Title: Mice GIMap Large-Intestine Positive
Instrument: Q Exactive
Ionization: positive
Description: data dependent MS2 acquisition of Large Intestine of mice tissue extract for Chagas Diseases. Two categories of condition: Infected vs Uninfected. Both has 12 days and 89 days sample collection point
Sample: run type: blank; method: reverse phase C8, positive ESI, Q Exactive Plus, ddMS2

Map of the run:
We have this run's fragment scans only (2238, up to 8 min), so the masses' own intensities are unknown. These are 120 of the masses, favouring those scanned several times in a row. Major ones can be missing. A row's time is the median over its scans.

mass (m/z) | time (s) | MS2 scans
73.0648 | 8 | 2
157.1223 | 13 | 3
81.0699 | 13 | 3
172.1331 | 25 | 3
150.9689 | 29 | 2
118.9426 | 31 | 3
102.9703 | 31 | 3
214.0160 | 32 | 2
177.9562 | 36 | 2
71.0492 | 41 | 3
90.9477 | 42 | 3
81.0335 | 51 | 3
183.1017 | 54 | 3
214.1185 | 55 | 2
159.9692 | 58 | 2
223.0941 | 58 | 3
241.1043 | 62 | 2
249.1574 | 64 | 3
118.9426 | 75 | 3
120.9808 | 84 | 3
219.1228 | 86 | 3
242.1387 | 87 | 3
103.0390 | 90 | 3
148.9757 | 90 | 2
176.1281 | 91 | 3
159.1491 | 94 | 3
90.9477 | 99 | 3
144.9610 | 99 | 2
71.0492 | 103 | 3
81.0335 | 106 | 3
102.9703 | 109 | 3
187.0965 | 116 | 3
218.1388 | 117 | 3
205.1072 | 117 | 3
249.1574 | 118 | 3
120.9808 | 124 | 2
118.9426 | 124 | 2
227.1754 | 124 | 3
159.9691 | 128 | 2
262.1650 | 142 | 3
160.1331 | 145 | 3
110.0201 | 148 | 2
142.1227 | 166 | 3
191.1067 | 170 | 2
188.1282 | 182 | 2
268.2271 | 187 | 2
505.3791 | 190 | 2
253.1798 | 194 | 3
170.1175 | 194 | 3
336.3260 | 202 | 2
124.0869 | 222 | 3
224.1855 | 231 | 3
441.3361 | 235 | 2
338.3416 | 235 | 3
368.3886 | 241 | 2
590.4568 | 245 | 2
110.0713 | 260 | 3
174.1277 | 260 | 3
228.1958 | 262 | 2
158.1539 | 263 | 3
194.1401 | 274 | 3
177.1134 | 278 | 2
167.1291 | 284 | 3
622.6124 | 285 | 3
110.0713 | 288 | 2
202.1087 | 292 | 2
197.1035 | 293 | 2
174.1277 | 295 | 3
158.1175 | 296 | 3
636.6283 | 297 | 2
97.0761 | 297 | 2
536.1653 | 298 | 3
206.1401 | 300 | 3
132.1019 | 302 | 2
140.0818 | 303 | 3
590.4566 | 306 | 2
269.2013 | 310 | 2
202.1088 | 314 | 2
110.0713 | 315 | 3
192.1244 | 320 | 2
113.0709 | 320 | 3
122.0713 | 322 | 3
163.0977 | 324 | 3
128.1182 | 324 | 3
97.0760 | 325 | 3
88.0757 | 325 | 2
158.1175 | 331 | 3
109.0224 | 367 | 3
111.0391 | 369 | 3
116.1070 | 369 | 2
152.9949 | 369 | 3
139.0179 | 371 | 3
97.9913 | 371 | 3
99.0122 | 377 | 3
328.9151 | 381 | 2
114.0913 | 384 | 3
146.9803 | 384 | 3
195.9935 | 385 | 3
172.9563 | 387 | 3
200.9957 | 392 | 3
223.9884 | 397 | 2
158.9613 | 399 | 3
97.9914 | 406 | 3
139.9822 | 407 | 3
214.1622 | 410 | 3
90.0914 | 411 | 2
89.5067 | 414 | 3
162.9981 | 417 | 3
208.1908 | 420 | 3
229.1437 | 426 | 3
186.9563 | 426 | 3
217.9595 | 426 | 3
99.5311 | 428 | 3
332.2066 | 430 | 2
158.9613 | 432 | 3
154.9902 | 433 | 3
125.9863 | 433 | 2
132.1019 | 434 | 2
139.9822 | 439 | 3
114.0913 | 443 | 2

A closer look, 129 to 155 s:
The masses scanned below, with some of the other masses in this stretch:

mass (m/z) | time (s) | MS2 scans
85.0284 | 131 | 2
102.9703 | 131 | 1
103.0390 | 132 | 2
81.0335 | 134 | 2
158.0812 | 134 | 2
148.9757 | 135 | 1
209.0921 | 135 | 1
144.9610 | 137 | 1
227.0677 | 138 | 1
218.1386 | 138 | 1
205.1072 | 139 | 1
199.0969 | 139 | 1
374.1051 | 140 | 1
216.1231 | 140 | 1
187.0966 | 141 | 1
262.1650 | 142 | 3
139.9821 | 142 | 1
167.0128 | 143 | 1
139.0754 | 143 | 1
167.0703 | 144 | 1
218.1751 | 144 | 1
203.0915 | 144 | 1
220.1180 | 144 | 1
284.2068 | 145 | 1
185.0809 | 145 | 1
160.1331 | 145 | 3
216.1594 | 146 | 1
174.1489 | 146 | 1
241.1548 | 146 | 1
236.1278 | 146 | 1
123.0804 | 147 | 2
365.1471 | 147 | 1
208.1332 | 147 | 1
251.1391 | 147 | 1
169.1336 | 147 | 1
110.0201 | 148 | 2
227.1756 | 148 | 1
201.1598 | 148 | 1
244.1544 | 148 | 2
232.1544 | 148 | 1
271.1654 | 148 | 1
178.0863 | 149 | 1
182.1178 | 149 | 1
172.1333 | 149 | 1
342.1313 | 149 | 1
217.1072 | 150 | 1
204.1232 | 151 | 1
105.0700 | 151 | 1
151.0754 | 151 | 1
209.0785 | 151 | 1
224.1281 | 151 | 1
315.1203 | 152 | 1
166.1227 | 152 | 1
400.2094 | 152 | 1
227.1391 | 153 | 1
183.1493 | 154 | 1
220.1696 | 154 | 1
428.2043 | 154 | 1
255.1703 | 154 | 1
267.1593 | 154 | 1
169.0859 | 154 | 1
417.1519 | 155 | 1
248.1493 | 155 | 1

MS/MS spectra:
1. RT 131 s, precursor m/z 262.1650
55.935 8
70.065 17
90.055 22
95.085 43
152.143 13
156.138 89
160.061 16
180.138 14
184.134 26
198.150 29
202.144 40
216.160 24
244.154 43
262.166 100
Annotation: Likely formula C12H23NO5 ([M+H]+, ion C12H24NO5+). Estimated probability 0.98.
Peak assignments:
- m/z 70.065 C4H8N+ (loss of C8H16O5)
- m/z 90.055 C3H8NO2+ (loss of C9H16O3)
- m/z 95.085 C7H11+ (loss of C5H13NO5)
- m/z 152.143 C10H18N+ (loss of C2H6O5)
- m/z 156.138 C9H18NO+ (loss of C3H6O4)
- m/z 160.061 C6H10NO4+ (loss of C6H14O)
- m/z 180.138 C11H18NO+
- m/z 184.134 C10H18NO2+ (loss of C2H6O3)
- m/z 198.150 C11H20NO2+ (loss of CH2O2 + H2O)
- m/z 202.144 C10H20NO3+ (loss of C2H4O2)
- m/z 216.160 C11H22NO3+ (loss of CH2O2)
- m/z 244.154 C12H22NO4+ (loss of H2O)
- m/z 262.166 precursor

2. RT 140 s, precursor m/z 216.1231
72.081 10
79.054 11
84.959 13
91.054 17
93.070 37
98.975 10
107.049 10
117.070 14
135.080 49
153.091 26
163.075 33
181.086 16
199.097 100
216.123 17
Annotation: Likely formula C10H14O4 ([M+NH4]+, ion C10H18NO4+). Estimated probability 0.91.
Possible structures for C10H14O4 [M+NH4]+ (probability):
- 5-[2-(5-oxooxolan-2-yl)ethyl]oxolan-2-one, O=C1CCC(CCC2CCC(=O)O2)O1 5%
- 5-methyl-5-[(5-oxooxolan-2-yl)methyl]oxolan-2-one, CC1(CC2CCC(=O)O2)CCC(=O)O1 5%
- none of these 90%
Peak assignments:
- m/z 79.054 C6H7+ (loss of C4H11NO4)
- m/z 91.054 C7H7+
- m/z 93.070 C7H9+ (loss of C3H9NO4)
- m/z 107.049 C7H7O+
- m/z 117.070 C9H9+
- m/z 135.080 C9H11O+
- m/z 153.091 C9H13O2+ (loss of CH5NO2)
- m/z 163.075 C10H11O2+ (loss of 2 H2O + NH3)
- m/z 181.086 C10H13O3+ (loss of H2O + NH3)
- m/z 199.097 C10H15O4+ (loss of NH3)
- m/z 216.123 precursor

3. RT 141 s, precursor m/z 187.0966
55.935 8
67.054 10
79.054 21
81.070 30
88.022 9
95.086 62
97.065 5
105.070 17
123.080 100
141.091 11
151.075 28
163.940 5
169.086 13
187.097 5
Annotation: Ion formula C9H15O4+; adduct and structure open. Estimated probability 1.00.
Peak assignments:
- m/z 67.054 C5H7+ (loss of C4H8O4)
- m/z 79.054 C6H7+ (loss of C3H8O4)
- m/z 81.070 C6H9+ (loss of C3H6O4)
- m/z 95.086 C7H11+ (loss of C2H4O4)
- m/z 97.065 C6H9O+ (loss of C3H6O3)
- m/z 105.070 C8H9+
- m/z 123.080 C8H11O+ (loss of CH2O2 + H2O)
- m/z 141.091 C8H13O2+ (loss of CH2O2)
- m/z 151.075 C9H11O2+ (loss of 2 H2O)
- m/z 169.086 C9H13O3+ (loss of H2O)
- m/z 187.097 precursor

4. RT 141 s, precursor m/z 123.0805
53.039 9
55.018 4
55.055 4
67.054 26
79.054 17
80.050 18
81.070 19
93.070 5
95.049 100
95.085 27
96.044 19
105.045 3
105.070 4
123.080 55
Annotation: Ion formula C8H11O+; adduct and structure open. Estimated probability 1.00.
Peak assignments:
- m/z 53.039 C4H5+ (loss of C4H6O)
- m/z 55.055 C4H7+ (loss of C4H4O)
- m/z 67.054 C5H7+ (loss of C3H4O)
- m/z 79.054 C6H7+ (loss of C2H4O)
- m/z 81.070 C6H9+ (loss of C2H2O)
- m/z 93.070 C7H9+ (loss of CH2O)
- m/z 95.049 C6H7O+ (loss of C2H4)
- m/z 95.085 C7H11+ (loss of CO)
- m/z 123.080 precursor

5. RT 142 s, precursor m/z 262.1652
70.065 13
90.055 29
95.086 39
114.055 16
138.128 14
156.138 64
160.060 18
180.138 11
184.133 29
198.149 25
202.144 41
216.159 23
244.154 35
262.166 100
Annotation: Likely formula C12H23NO5 ([M+H]+, ion C12H24NO5+). Estimated probability 0.99.
Peak assignments:
- m/z 70.065 C4H8N+ (loss of C8H16O5)
- m/z 90.055 C3H8NO2+ (loss of C9H16O3)
- m/z 95.086 C7H11+ (loss of C5H13NO5)
- m/z 114.055 C5H8NO2+ (loss of C7H16O3)
- m/z 138.128 C9H16N+ (loss of C3H8O5)
- m/z 156.138 C9H18NO+ (loss of C3H6O4)
- m/z 160.060 C6H10NO4+ (loss of C6H14O)
- m/z 180.138 C11H18NO+
- m/z 184.133 C10H18NO2+ (loss of C2H6O3)
- m/z 198.149 C11H20NO2+ (loss of CH2O2 + H2O)
- m/z 202.144 C10H20NO3+ (loss of C2H4O2)
- m/z 216.159 C11H22NO3+ (loss of CH2O2)
- m/z 244.154 C12H22NO4+ (loss of H2O)
- m/z 262.166 precursor

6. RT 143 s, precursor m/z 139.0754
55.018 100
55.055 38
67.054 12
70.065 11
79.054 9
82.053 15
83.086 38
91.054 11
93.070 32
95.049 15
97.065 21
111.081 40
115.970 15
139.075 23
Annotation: The ion is best explained as C8H11O2+.
Peak assignments:
- m/z 55.018 C3H3O+ (loss of C5H8O)
- m/z 55.055 C4H7+ (loss of C4H4O2)
- m/z 67.054 C5H7+ (loss of C3H4O2)
- m/z 79.054 C6H7+ (loss of C2H4O2)
- m/z 83.086 C6H11+ (loss of C2O2)
- m/z 91.054 C7H7+ (loss of CH4O2)
- m/z 93.070 C7H9+ (loss of CH2O2)
- m/z 95.049 C6H7O+ (loss of C2H4O)
- m/z 97.065 C6H9O+ (loss of C2H2O)
- m/z 111.081 C7H11O+ (loss of CO)
- m/z 139.075 precursor

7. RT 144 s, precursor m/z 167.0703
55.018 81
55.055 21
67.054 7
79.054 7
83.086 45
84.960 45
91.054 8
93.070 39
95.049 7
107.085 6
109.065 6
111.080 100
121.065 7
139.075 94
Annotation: Ion formula C9H11O3+; adduct and structure open. Estimated probability 1.00.
Peak assignments:
- m/z 55.018 C3H3O+ (loss of C6H8O2)
- m/z 55.055 C4H7+ (loss of C5H4O3)
- m/z 67.054 C5H7+ (loss of C4H4O3)
- m/z 79.054 C6H7+ (loss of C3H4O3)
- m/z 83.086 C6H11+ (loss of C3O3)
- m/z 91.054 C7H7+ (loss of C2H4O3)
- m/z 93.070 C7H9+ (loss of C2H2O3)
- m/z 95.049 C6H7O+ (loss of C3H4O2)
- m/z 109.065 C7H9O+ (loss of C2H2O2)
- m/z 111.080 C7H11O+ (loss of C2O2)
- m/z 121.065 C8H9O+ (loss of CH2O2)
- m/z 139.075 C8H11O2+ (loss of CO)

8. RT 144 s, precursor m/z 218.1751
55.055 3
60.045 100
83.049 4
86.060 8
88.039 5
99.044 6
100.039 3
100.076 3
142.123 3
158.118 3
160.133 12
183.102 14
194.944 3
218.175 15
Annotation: Ion formula C11H24NO3+; adduct and structure open. Estimated probability 0.97.
Peak assignments:
- m/z 60.045 C2H6NO+ (loss of C9H18O2)
- m/z 83.049 C5H7O+
- m/z 86.060 C4H8NO+ (loss of C7H16O2)
- m/z 88.039 C3H6NO2+ (loss of C8H18O)
- m/z 99.044 C5H7O2+
- m/z 160.133 C8H18NO2+ (loss of C3H6O)
- m/z 218.175 precursor

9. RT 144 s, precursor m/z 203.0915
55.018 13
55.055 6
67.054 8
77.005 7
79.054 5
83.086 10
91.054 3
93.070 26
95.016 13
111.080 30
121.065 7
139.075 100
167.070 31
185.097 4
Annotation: Likely formula C9H14O5 ([M+H]+, ion C9H15O5+). Estimated probability 0.88.
Peak assignments:
- m/z 55.018 C3H3O+ (loss of C6H12O4)
- m/z 55.055 C4H7+ (loss of C5H8O5)
- m/z 67.054 C5H7+ (loss of C4H8O5)
- m/z 79.054 C6H7+ (loss of C3H8O5)
- m/z 83.086 C6H11+ (loss of C3H4O5)
- m/z 93.070 C7H9+ (loss of C2H6O5)
- m/z 111.080 C7H11O+ (loss of C2H4O4)
- m/z 121.065 C8H9O+
- m/z 139.075 C8H11O2+ (loss of CH2O2 + H2O)
- m/z 167.070 C9H11O3+ (loss of 2 H2O)

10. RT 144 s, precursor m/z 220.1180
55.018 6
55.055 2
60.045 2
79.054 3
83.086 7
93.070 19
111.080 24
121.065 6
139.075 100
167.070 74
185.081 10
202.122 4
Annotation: Appears at about the same time as scan 9, and the two masses fit one molecule, C9H14O5, as [M+H]+ there and [M+NH4]+ here. The ion is then C9H18NO5+.
Possible structures for C9H14O5 [M+NH4]+ (probability):
- 5-oxononanedioic acid, O=C(O)CCCC(=O)CCCC(=O)O 6%
- 4-oxononanedioic acid, O=C(O)CCCCC(=O)CCC(=O)O 5%
- none of these 89%
Peak assignments:
- m/z 55.018 C3H3O+ (loss of C6H15NO4)
- m/z 83.086 C6H11+ (loss of C3H7NO5)
- m/z 93.070 C7H9+
- m/z 111.080 C7H11O+ (loss of C2H7NO4)
- m/z 121.065 C8H9O+
- m/z 139.075 C8H11O2+
- m/z 167.070 C9H11O3+ (loss of 2 H2O + NH3)
- m/z 185.081 C9H13O4+ (loss of H2O + NH3)

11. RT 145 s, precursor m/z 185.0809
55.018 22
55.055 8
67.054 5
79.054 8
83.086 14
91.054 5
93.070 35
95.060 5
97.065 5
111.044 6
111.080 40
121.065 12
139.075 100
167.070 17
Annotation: Elutes with scan 9, and the two masses fit one molecule, C9H14O5, as [M+H]+ there and [M+H-H2O]+ here. That would make the ion C9H13O4+.
Peak assignments:
- m/z 55.018 C3H3O+ (loss of C6H10O3)
- m/z 55.055 C4H7+ (loss of C5H6O4)
- m/z 67.054 C5H7+ (loss of C4H6O4)
- m/z 79.054 C6H7+ (loss of C3H6O4)
- m/z 83.086 C6H11+ (loss of C3H2O4)
- m/z 91.054 C7H7+ (loss of C2H6O4)
- m/z 93.070 C7H9+ (loss of C2H4O4)
- m/z 97.065 C6H9O+ (loss of C3H4O3)
- m/z 111.044 C6H7O2+ (loss of C3H6O2)
- m/z 111.080 C7H11O+ (loss of C2H2O3)
- m/z 121.065 C8H9O+ (loss of CH2O2 + H2O)
- m/z 139.075 C8H11O2+ (loss of CH2O2)
- m/z 167.070 C9H11O3+ (loss of H2O)

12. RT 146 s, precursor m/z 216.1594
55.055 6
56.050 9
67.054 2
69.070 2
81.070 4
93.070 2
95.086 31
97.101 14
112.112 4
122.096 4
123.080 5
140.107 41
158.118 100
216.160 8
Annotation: Ion formula C11H22NO3+; adduct and structure open. Estimated probability 0.99.
Peak assignments:
- m/z 55.055 C4H7+ (loss of C7H15NO3)
- m/z 56.050 C3H6N+ (loss of C8H16O3)
- m/z 81.070 C6H9+ (loss of C5H13NO3)
- m/z 95.086 C7H11+ (loss of C4H11NO3)
- m/z 97.101 C7H13+ (loss of C4H9NO3)
- m/z 122.096 C8H12N+
- m/z 123.080 C8H11O+
- m/z 140.107 C8H14NO+ (loss of C3H8O2)
- m/z 158.118 C8H16NO2+ (loss of C3H6O)
- m/z 216.160 precursor

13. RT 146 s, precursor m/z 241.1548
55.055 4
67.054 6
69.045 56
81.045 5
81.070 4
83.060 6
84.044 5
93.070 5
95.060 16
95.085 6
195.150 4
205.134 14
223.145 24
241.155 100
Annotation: Ion formula C12H21N2O3+; adduct and structure open. Estimated probability 0.93.
Peak assignments:
- m/z 55.055 C4H7+ (loss of C8H14N2O3)
- m/z 67.054 C5H7+ (loss of C7H14N2O3)
- m/z 69.045 C3H5N2+ (loss of C9H16O3)
- m/z 81.045 C4H5N2+ (loss of C8H16O3)
- m/z 81.070 C6H9+ (loss of C6H12N2O3)
- m/z 83.060 C4H7N2+ (loss of C8H14O3)
- m/z 84.044 C4H6NO+ (loss of C8H15NO2)
- m/z 93.070 C7H9+ (loss of C5H12N2O3)
- m/z 95.060 C5H7N2+ (loss of C7H14O3)
- m/z 95.085 C7H11+ (loss of C5H10N2O3)
- m/z 195.150 C11H19N2O+ (loss of CH2O2)
- m/z 205.134 C12H17N2O+ (loss of 2 H2O)
- m/z 223.145 C12H19N2O2+ (loss of H2O)
- m/z 241.155 precursor

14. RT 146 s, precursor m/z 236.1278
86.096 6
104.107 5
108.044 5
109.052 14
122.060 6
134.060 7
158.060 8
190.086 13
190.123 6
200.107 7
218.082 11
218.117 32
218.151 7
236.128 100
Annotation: Ion formula C13H18NO3+; adduct and structure open. Estimated probability 0.95.
Peak assignments:
- m/z 86.096 C5H12N+ (loss of C8H6O3)
- m/z 104.107 C5H14NO+ (loss of C8H4O2)
- m/z 108.044 C6H6NO+ (loss of C7H12O2)
- m/z 109.052 C6H7NO+•
- m/z 122.060 C7H8NO+ (loss of C6H10O2)
- m/z 134.060 C8H8NO+ (loss of C5H10O2)
- m/z 158.060 C10H8NO+
- m/z 190.086 C11H12NO2+ (loss of C2H6O)
- m/z 190.123 C12H16NO+ (loss of CH2O2)
- m/z 200.107 C13H14NO+ (loss of 2 H2O)
- m/z 218.117 C13H16NO2+ (loss of H2O)
- m/z 236.128 precursor

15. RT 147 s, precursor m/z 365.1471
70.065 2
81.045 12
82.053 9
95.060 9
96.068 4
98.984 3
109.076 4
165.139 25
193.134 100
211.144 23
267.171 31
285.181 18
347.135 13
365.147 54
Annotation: Neutral losses: HPO3 to 285.181, H3PO4 to 267.171. Fragments with one fitting formula: 165.139 C10H17N2+, 95.060 C5H7N2+, 81.045 C4H5N2+. Candidate ion formulas, none certain: C14H26N2O7P+, score 0.23. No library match.

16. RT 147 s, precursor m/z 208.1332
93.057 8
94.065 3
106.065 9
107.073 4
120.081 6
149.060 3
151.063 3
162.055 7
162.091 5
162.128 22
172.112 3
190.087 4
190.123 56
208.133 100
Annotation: Ion formula C12H18NO2+; adduct and structure open. Estimated probability 1.00.
Peak assignments:
- m/z 93.057 C6H7N+•
- m/z 94.065 C6H8N+ (loss of C6H10O2)
- m/z 106.065 C7H8N+ (loss of C5H10O2)
- m/z 120.081 C8H10N+ (loss of C4H8O2)
- m/z 149.060 C9H9O2+ (loss of C3H9N)
- m/z 162.091 C10H12NO+ (loss of C2H6O)
- m/z 162.128 C11H16N+ (loss of CH2O2)
- m/z 172.112 C12H14N+ (loss of 2 H2O)
- m/z 190.123 C12H16NO+ (loss of H2O)
- m/z 208.133 precursor

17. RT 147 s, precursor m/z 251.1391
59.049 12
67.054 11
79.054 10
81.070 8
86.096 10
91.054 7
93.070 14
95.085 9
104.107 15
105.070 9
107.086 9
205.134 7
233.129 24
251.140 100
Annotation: [M+H]+ of C13H18N2O3; best candidate, uncertain: Heptabarb, CCC1(C2=CCCCCC2)C(=O)NC(=O)NC1=O. Estimated probability 0.67.
Possible structures for C13H18N2O3 [M+H]+ (probability):
- Heptabarb, CCC1(C2=CCCCCC2)C(=O)NC(=O)NC1=O 67%
- none of these 33%
Peak assignments:
- m/z 59.049 C3H7O+ (loss of C10H12N2O2)
- m/z 67.054 C5H7+ (loss of C8H12N2O3)
- m/z 79.054 C6H7+ (loss of C7H12N2O3)
- m/z 81.070 C6H9+ (loss of C7H10N2O3)
- m/z 86.096 C5H12N+ (loss of C8H7NO3)
- m/z 91.054 C7H7+ (loss of C6H12N2O3)
- m/z 93.070 C7H9+ (loss of C6H10N2O3)
- m/z 95.085 C7H11+ (loss of C6H8N2O3)
- m/z 104.107 C5H14NO+ (loss of C8H5NO2)
- m/z 105.070 C8H9+ (loss of C5H10N2O3)
- m/z 107.086 C8H11+ (loss of C5H8N2O3)
- m/z 205.134 C12H17N2O+ (loss of CH2O2)
- m/z 233.129 C13H17N2O2+ (loss of H2O)
- m/z 251.140 precursor

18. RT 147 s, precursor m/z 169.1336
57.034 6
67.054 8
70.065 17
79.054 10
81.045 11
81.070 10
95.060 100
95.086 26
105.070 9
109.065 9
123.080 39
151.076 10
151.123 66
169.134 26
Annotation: Ion formula C9H17N2O+; adduct and structure open. Estimated probability 1.00.
Peak assignments:
- m/z 57.034 C3H5O+ (loss of C6H12N2)
- m/z 67.054 C5H7+ (loss of C4H10N2O)
- m/z 70.065 C4H8N+ (loss of C5H9NO)
- m/z 79.054 C6H7+ (loss of C3H10N2O)
- m/z 81.045 C4H5N2+ (loss of C5H12O)
- m/z 81.070 C6H9+ (loss of C3H8N2O)
- m/z 95.060 C5H7N2+ (loss of C4H10O)
- m/z 95.086 C7H11+ (loss of C2H6N2O)
- m/z 105.070 C8H9+
- m/z 109.065 C7H9O+ (loss of C2H8N2)
- m/z 123.080 C8H11O+ (loss of CH6N2)
- m/z 151.123 C9H15N2+ (loss of H2O)
- m/z 169.134 precursor

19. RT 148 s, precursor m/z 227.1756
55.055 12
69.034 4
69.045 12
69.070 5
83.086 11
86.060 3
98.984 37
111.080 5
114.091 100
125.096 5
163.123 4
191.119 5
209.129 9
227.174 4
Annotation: Best ion formula, uncertain: C12H23N2O2+. Estimated probability 0.59.
Peak assignments:
- m/z 55.055 C4H7+ (loss of C8H16N2O2)
- m/z 69.045 C3H5N2+ (loss of C9H18O2)
- m/z 69.070 C5H9+ (loss of C7H14N2O2)
- m/z 83.086 C6H11+ (loss of C6H12N2O2)
- m/z 111.080 C7H11O+ (loss of C5H12N2O)
- m/z 114.091 C6H12NO+ (loss of C6H11NO)
- m/z 125.096 C8H13O+ (loss of C4H10N2O)
- m/z 227.174 precursor

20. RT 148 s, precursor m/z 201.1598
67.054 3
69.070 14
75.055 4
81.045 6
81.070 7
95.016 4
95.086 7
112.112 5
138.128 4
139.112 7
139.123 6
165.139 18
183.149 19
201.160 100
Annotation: Ion formula C10H21N2O2+; adduct and structure open. Estimated probability 0.92.
Peak assignments:
- m/z 67.054 C5H7+ (loss of C5H14N2O2)
- m/z 69.070 C5H9+ (loss of C5H12N2O2)
- m/z 75.055 C2H7N2O+ (loss of C8H14O)
- m/z 81.045 C4H5N2+
- m/z 81.070 C6H9+ (loss of C4H12N2O2)
- m/z 95.086 C7H11+ (loss of C3H10N2O2)
- m/z 112.112 C7H14N+ (loss of C3H7NO2)
- m/z 138.128 C9H16N+ (loss of CH5NO2)
- m/z 139.112 C9H15O+ (loss of CH6N2O)
- m/z 139.123 C8H15N2+ (loss of C2H6O2)
- m/z 165.139 C10H17N2+ (loss of 2 H2O)
- m/z 183.149 C10H19N2O+ (loss of H2O)
- m/z 201.160 precursor

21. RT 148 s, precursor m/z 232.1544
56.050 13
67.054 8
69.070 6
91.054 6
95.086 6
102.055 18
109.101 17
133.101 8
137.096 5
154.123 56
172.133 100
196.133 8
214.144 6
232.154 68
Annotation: Ion formula C11H22NO4+; adduct and structure open. Estimated probability 1.00.
Peak assignments:
- m/z 56.050 C3H6N+ (loss of C8H16O4)
- m/z 67.054 C5H7+ (loss of C6H15NO4)
- m/z 69.070 C5H9+ (loss of C6H13NO4)
- m/z 91.054 C7H7+
- m/z 95.086 C7H11+ (loss of C4H11NO4)
- m/z 102.055 C4H8NO2+ (loss of C7H14O2)
- m/z 109.101 C8H13+ (loss of C3H9NO4)
- m/z 133.101 C10H13+
- m/z 137.096 C9H13O+
- m/z 154.123 C9H16NO+ (loss of C2H6O3)
- m/z 172.133 C9H18NO2+ (loss of C2H4O2)
- m/z 196.133 C11H18NO2+ (loss of 2 H2O)
- m/z 214.144 C11H20NO3+ (loss of H2O)
- m/z 232.154 precursor

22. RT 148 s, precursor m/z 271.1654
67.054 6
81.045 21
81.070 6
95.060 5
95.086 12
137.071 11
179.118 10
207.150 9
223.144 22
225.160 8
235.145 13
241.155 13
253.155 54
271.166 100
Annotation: Likely formula C13H22N2O4 ([M+H]+, ion C13H23N2O4+). Estimated probability 0.71.
Peak assignments:
- m/z 67.054 C5H7+
- m/z 81.045 C4H5N2+ (loss of C9H18O4)
- m/z 81.070 C6H9+ (loss of C7H14N2O4)
- m/z 95.060 C5H7N2+ (loss of C8H16O4)
- m/z 95.086 C7H11+ (loss of C6H12N2O4)
- m/z 137.071 C7H9N2O+ (loss of C6H14O3)
- m/z 179.118 C10H15N2O+ (loss of C3H8O3)
- m/z 207.150 C12H19N2O+ (loss of CH2O2 + H2O)
- m/z 223.144 C12H19N2O2+ (loss of CH4O2)
- m/z 225.160 C12H21N2O2+ (loss of CH2O2)
- m/z 235.145 C13H19N2O2+ (loss of 2 H2O)
- m/z 241.155 C12H21N2O3+ (loss of CH2O)
- m/z 253.155 C13H21N2O3+ (loss of H2O)
- m/z 271.166 precursor

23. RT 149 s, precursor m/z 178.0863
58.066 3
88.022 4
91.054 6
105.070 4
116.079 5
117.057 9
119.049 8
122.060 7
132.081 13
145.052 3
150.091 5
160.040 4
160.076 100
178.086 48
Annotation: Likely 5-Hydroxytryptophol, OCCc1c[nH]c2ccc(O)cc12 (C10H11NO2, [M+H]+). Estimated probability 0.82. Likely class: Indoles and derivatives.
Possible structures for C10H11NO2 [M+H]+ (probability):
- 5-Hydroxytryptophol, OCCc1c[nH]c2ccc(O)cc12 82%
- none of these 18%
Peak assignments:
- m/z 91.054 C7H7+ (loss of C3H5NO2)
- m/z 119.049 C8H7O+ (loss of C2H5NO)
- m/z 122.060 C7H8NO+ (loss of C3H4O)
- m/z 132.081 C9H10N+ (loss of CH2O2)
- m/z 150.091 C9H12NO+ (loss of CO)
- m/z 160.076 C10H10NO+ (loss of H2O)
- m/z 178.086 precursor

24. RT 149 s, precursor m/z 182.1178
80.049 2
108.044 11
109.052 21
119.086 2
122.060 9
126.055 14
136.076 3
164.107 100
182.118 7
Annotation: Likely formula C10H15NO2 ([M+H]+, ion C10H16NO2+). Estimated probability 0.83.
Peak assignments:
- m/z 108.044 C6H6NO+ (loss of C4H10O)
- m/z 109.052 C6H7NO+•
- m/z 122.060 C7H8NO+ (loss of C3H8O)
- m/z 126.055 C6H8NO2+ (loss of C4H8)
- m/z 164.107 C10H14NO+ (loss of H2O)
- m/z 182.118 precursor

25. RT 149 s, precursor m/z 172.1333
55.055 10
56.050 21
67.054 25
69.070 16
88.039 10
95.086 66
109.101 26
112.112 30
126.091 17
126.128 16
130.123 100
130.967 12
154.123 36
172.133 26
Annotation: Ion formula C9H18NO2+; adduct and structure open. Possibly formed in the source. Estimated probability 0.99.
Peak assignments:
- m/z 55.055 C4H7+ (loss of C5H11NO2)
- m/z 56.050 C3H6N+ (loss of C6H12O2)
- m/z 67.054 C5H7+ (loss of C4H11NO2)
- m/z 69.070 C5H9+ (loss of C4H9NO2)
- m/z 88.039 C3H6NO2+ (loss of C6H12)
- m/z 95.086 C7H11+ (loss of C2H7NO2)
- m/z 109.101 C8H13+ (loss of CH5NO2)
- m/z 112.112 C7H14N+ (loss of C2H4O2)
- m/z 126.091 C7H12NO+ (loss of C2H6O)
- m/z 126.128 C8H16N+ (loss of CH2O2)
- m/z 130.123 C7H16NO+ (loss of C2H2O)
- m/z 154.123 C9H16NO+ (loss of H2O)
- m/z 172.133 precursor

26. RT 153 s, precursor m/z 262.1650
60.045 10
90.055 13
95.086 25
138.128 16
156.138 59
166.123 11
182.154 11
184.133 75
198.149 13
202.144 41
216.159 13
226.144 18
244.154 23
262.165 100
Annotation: Likely formula C12H23NO5 ([M+H]+, ion C12H24NO5+). Estimated probability 0.97. Likely class: Carboxylic acids and derivatives.
Peak assignments:
- m/z 60.045 C2H6NO+
- m/z 90.055 C3H8NO2+ (loss of C9H16O3)
- m/z 95.086 C7H11+ (loss of C5H13NO5)
- m/z 138.128 C9H16N+ (loss of C3H8O5)
- m/z 156.138 C9H18NO+ (loss of C3H6O4)
- m/z 166.123 C10H16NO+
- m/z 182.154 C11H20NO+ (loss of CH4O4)
- m/z 184.133 C10H18NO2+ (loss of C2H6O3)
- m/z 198.149 C11H20NO2+ (loss of CH2O2 + H2O)
- m/z 202.144 C10H20NO3+ (loss of C2H4O2)
- m/z 216.159 C11H22NO3+ (loss of CH2O2)
- m/z 226.144 C12H20NO3+ (loss of 2 H2O)
- m/z 244.154 C12H22NO4+ (loss of H2O)
- m/z 262.165 precursor

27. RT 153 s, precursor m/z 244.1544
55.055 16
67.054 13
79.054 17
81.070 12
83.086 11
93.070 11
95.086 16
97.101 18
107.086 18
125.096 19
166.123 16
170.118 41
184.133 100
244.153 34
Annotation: Ion formula C12H22NO4+; adduct and structure open. Estimated probability 0.99.
Peak assignments:
- m/z 55.055 C4H7+ (loss of C8H15NO4)
- m/z 67.054 C5H7+ (loss of C7H15NO4)
- m/z 79.054 C6H7+ (loss of C6H15NO4)
- m/z 81.070 C6H9+ (loss of C6H13NO4)
- m/z 83.086 C6H11+ (loss of C6H11NO4)
- m/z 93.070 C7H9+ (loss of C5H13NO4)
- m/z 95.086 C7H11+ (loss of C5H11NO4)
- m/z 97.101 C7H13+ (loss of C5H9NO4)
- m/z 107.086 C8H11+ (loss of C4H11NO4)
- m/z 125.096 C8H13O+ (loss of C4H9NO3)
- m/z 166.123 C10H16NO+ (loss of C2H6O3)
- m/z 170.118 C9H16NO2+ (loss of C3H6O2)
- m/z 184.133 C10H18NO2+ (loss of C2H4O2)
- m/z 244.153 precursor

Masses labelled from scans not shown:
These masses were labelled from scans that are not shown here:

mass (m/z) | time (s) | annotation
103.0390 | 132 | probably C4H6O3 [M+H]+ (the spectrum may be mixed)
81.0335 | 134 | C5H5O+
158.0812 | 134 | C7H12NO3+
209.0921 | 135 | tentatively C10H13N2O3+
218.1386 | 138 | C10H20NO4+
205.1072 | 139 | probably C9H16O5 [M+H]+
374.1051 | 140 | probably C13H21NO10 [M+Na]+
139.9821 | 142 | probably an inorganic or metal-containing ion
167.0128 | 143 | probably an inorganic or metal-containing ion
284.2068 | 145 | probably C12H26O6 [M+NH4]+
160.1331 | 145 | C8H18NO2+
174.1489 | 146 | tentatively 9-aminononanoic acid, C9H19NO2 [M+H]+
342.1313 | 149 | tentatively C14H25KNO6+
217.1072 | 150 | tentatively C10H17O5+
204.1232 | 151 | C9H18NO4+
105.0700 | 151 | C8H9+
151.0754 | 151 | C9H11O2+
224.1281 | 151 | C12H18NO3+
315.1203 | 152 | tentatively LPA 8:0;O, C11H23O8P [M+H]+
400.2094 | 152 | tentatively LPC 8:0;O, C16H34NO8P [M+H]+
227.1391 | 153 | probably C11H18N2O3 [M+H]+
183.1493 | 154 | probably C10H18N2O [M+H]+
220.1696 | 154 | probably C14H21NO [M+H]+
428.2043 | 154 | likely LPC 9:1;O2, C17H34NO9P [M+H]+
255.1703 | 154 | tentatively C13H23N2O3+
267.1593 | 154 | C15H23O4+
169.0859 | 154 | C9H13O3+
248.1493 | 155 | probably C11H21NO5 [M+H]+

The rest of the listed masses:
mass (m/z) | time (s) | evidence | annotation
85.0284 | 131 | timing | probably [M+H-H2O]+ of the molecule that gives 103.0390 (C4H6O3)
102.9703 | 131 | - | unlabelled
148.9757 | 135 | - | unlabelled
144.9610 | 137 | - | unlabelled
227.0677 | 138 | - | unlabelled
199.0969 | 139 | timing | probably [M+H]+ of the molecule that gives 216.1231 (C10H14O4)
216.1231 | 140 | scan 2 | probably C10H14O4 [M+NH4]+
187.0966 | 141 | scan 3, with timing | probably [M+H-H2O]+ of the molecule that gives 205.1072 (C9H16O5)
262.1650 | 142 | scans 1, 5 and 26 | probably C12H23NO5 [M+H]+
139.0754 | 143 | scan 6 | C8H11O2+
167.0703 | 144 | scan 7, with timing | probably [M+H-2H2O]+ of the molecule that gives 203.0915 (C9H14O5)
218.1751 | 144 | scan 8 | C11H24NO3+
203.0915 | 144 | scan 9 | probably C9H14O5 [M+H]+
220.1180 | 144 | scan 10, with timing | probably [M+NH4]+ of the molecule that gives 203.0915 (C9H14O5)
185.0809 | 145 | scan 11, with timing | probably [M+H-H2O]+ of the molecule that gives 203.0915 (C9H14O5)
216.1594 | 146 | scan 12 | C11H22NO3+
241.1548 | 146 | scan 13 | C12H21N2O3+
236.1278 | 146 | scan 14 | C13H18NO3+
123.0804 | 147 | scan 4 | C8H11O+
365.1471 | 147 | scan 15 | unlabelled
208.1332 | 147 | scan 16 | C12H18NO2+
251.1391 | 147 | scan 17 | tentatively Heptabarb, C13H18N2O3 [M+H]+
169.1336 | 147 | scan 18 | C9H17N2O+
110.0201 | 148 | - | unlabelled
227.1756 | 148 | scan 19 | tentatively C12H23N2O2+
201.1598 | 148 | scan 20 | C10H21N2O2+
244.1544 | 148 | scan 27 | C12H22NO4+
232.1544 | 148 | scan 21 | C11H22NO4+
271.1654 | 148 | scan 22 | probably C13H22N2O4 [M+H]+
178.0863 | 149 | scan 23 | likely 5-Hydroxytryptophol, C10H11NO2 [M+H]+
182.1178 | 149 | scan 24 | probably C10H15NO2 [M+H]+
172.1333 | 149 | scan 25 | C9H18NO2+
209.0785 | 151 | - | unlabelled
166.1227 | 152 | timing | probably [M+H-NH3]+ of the molecule that gives 183.1493 (C10H18N2O)
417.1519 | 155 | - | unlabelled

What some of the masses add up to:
- At 132 s, 2 masses probably come from one molecule, C4H6O3: 103.0390 [M+H]+ and 85.0284 [M+H-H2O]+.
- At 139 s, 2 masses probably come from one molecule, C9H16O5: 205.1072 [M+H]+ and 187.0966 [M+H-H2O]+.
- At 140 s, 2 masses probably come from one molecule, C10H14O4: 216.1231 [M+NH4]+ and 199.0969 [M+H]+.
- At 144 s, 4 masses probably come from one molecule, C9H14O5: 203.0915 [M+H]+, 220.1180 [M+NH4]+, 185.0809 [M+H-H2O]+ and 167.0703 [M+H-2H2O]+.
- At 154 s, 2 masses probably come from one molecule, C10H18N2O: 183.1493 [M+H]+ and 166.1227 [M+H-NH3]+.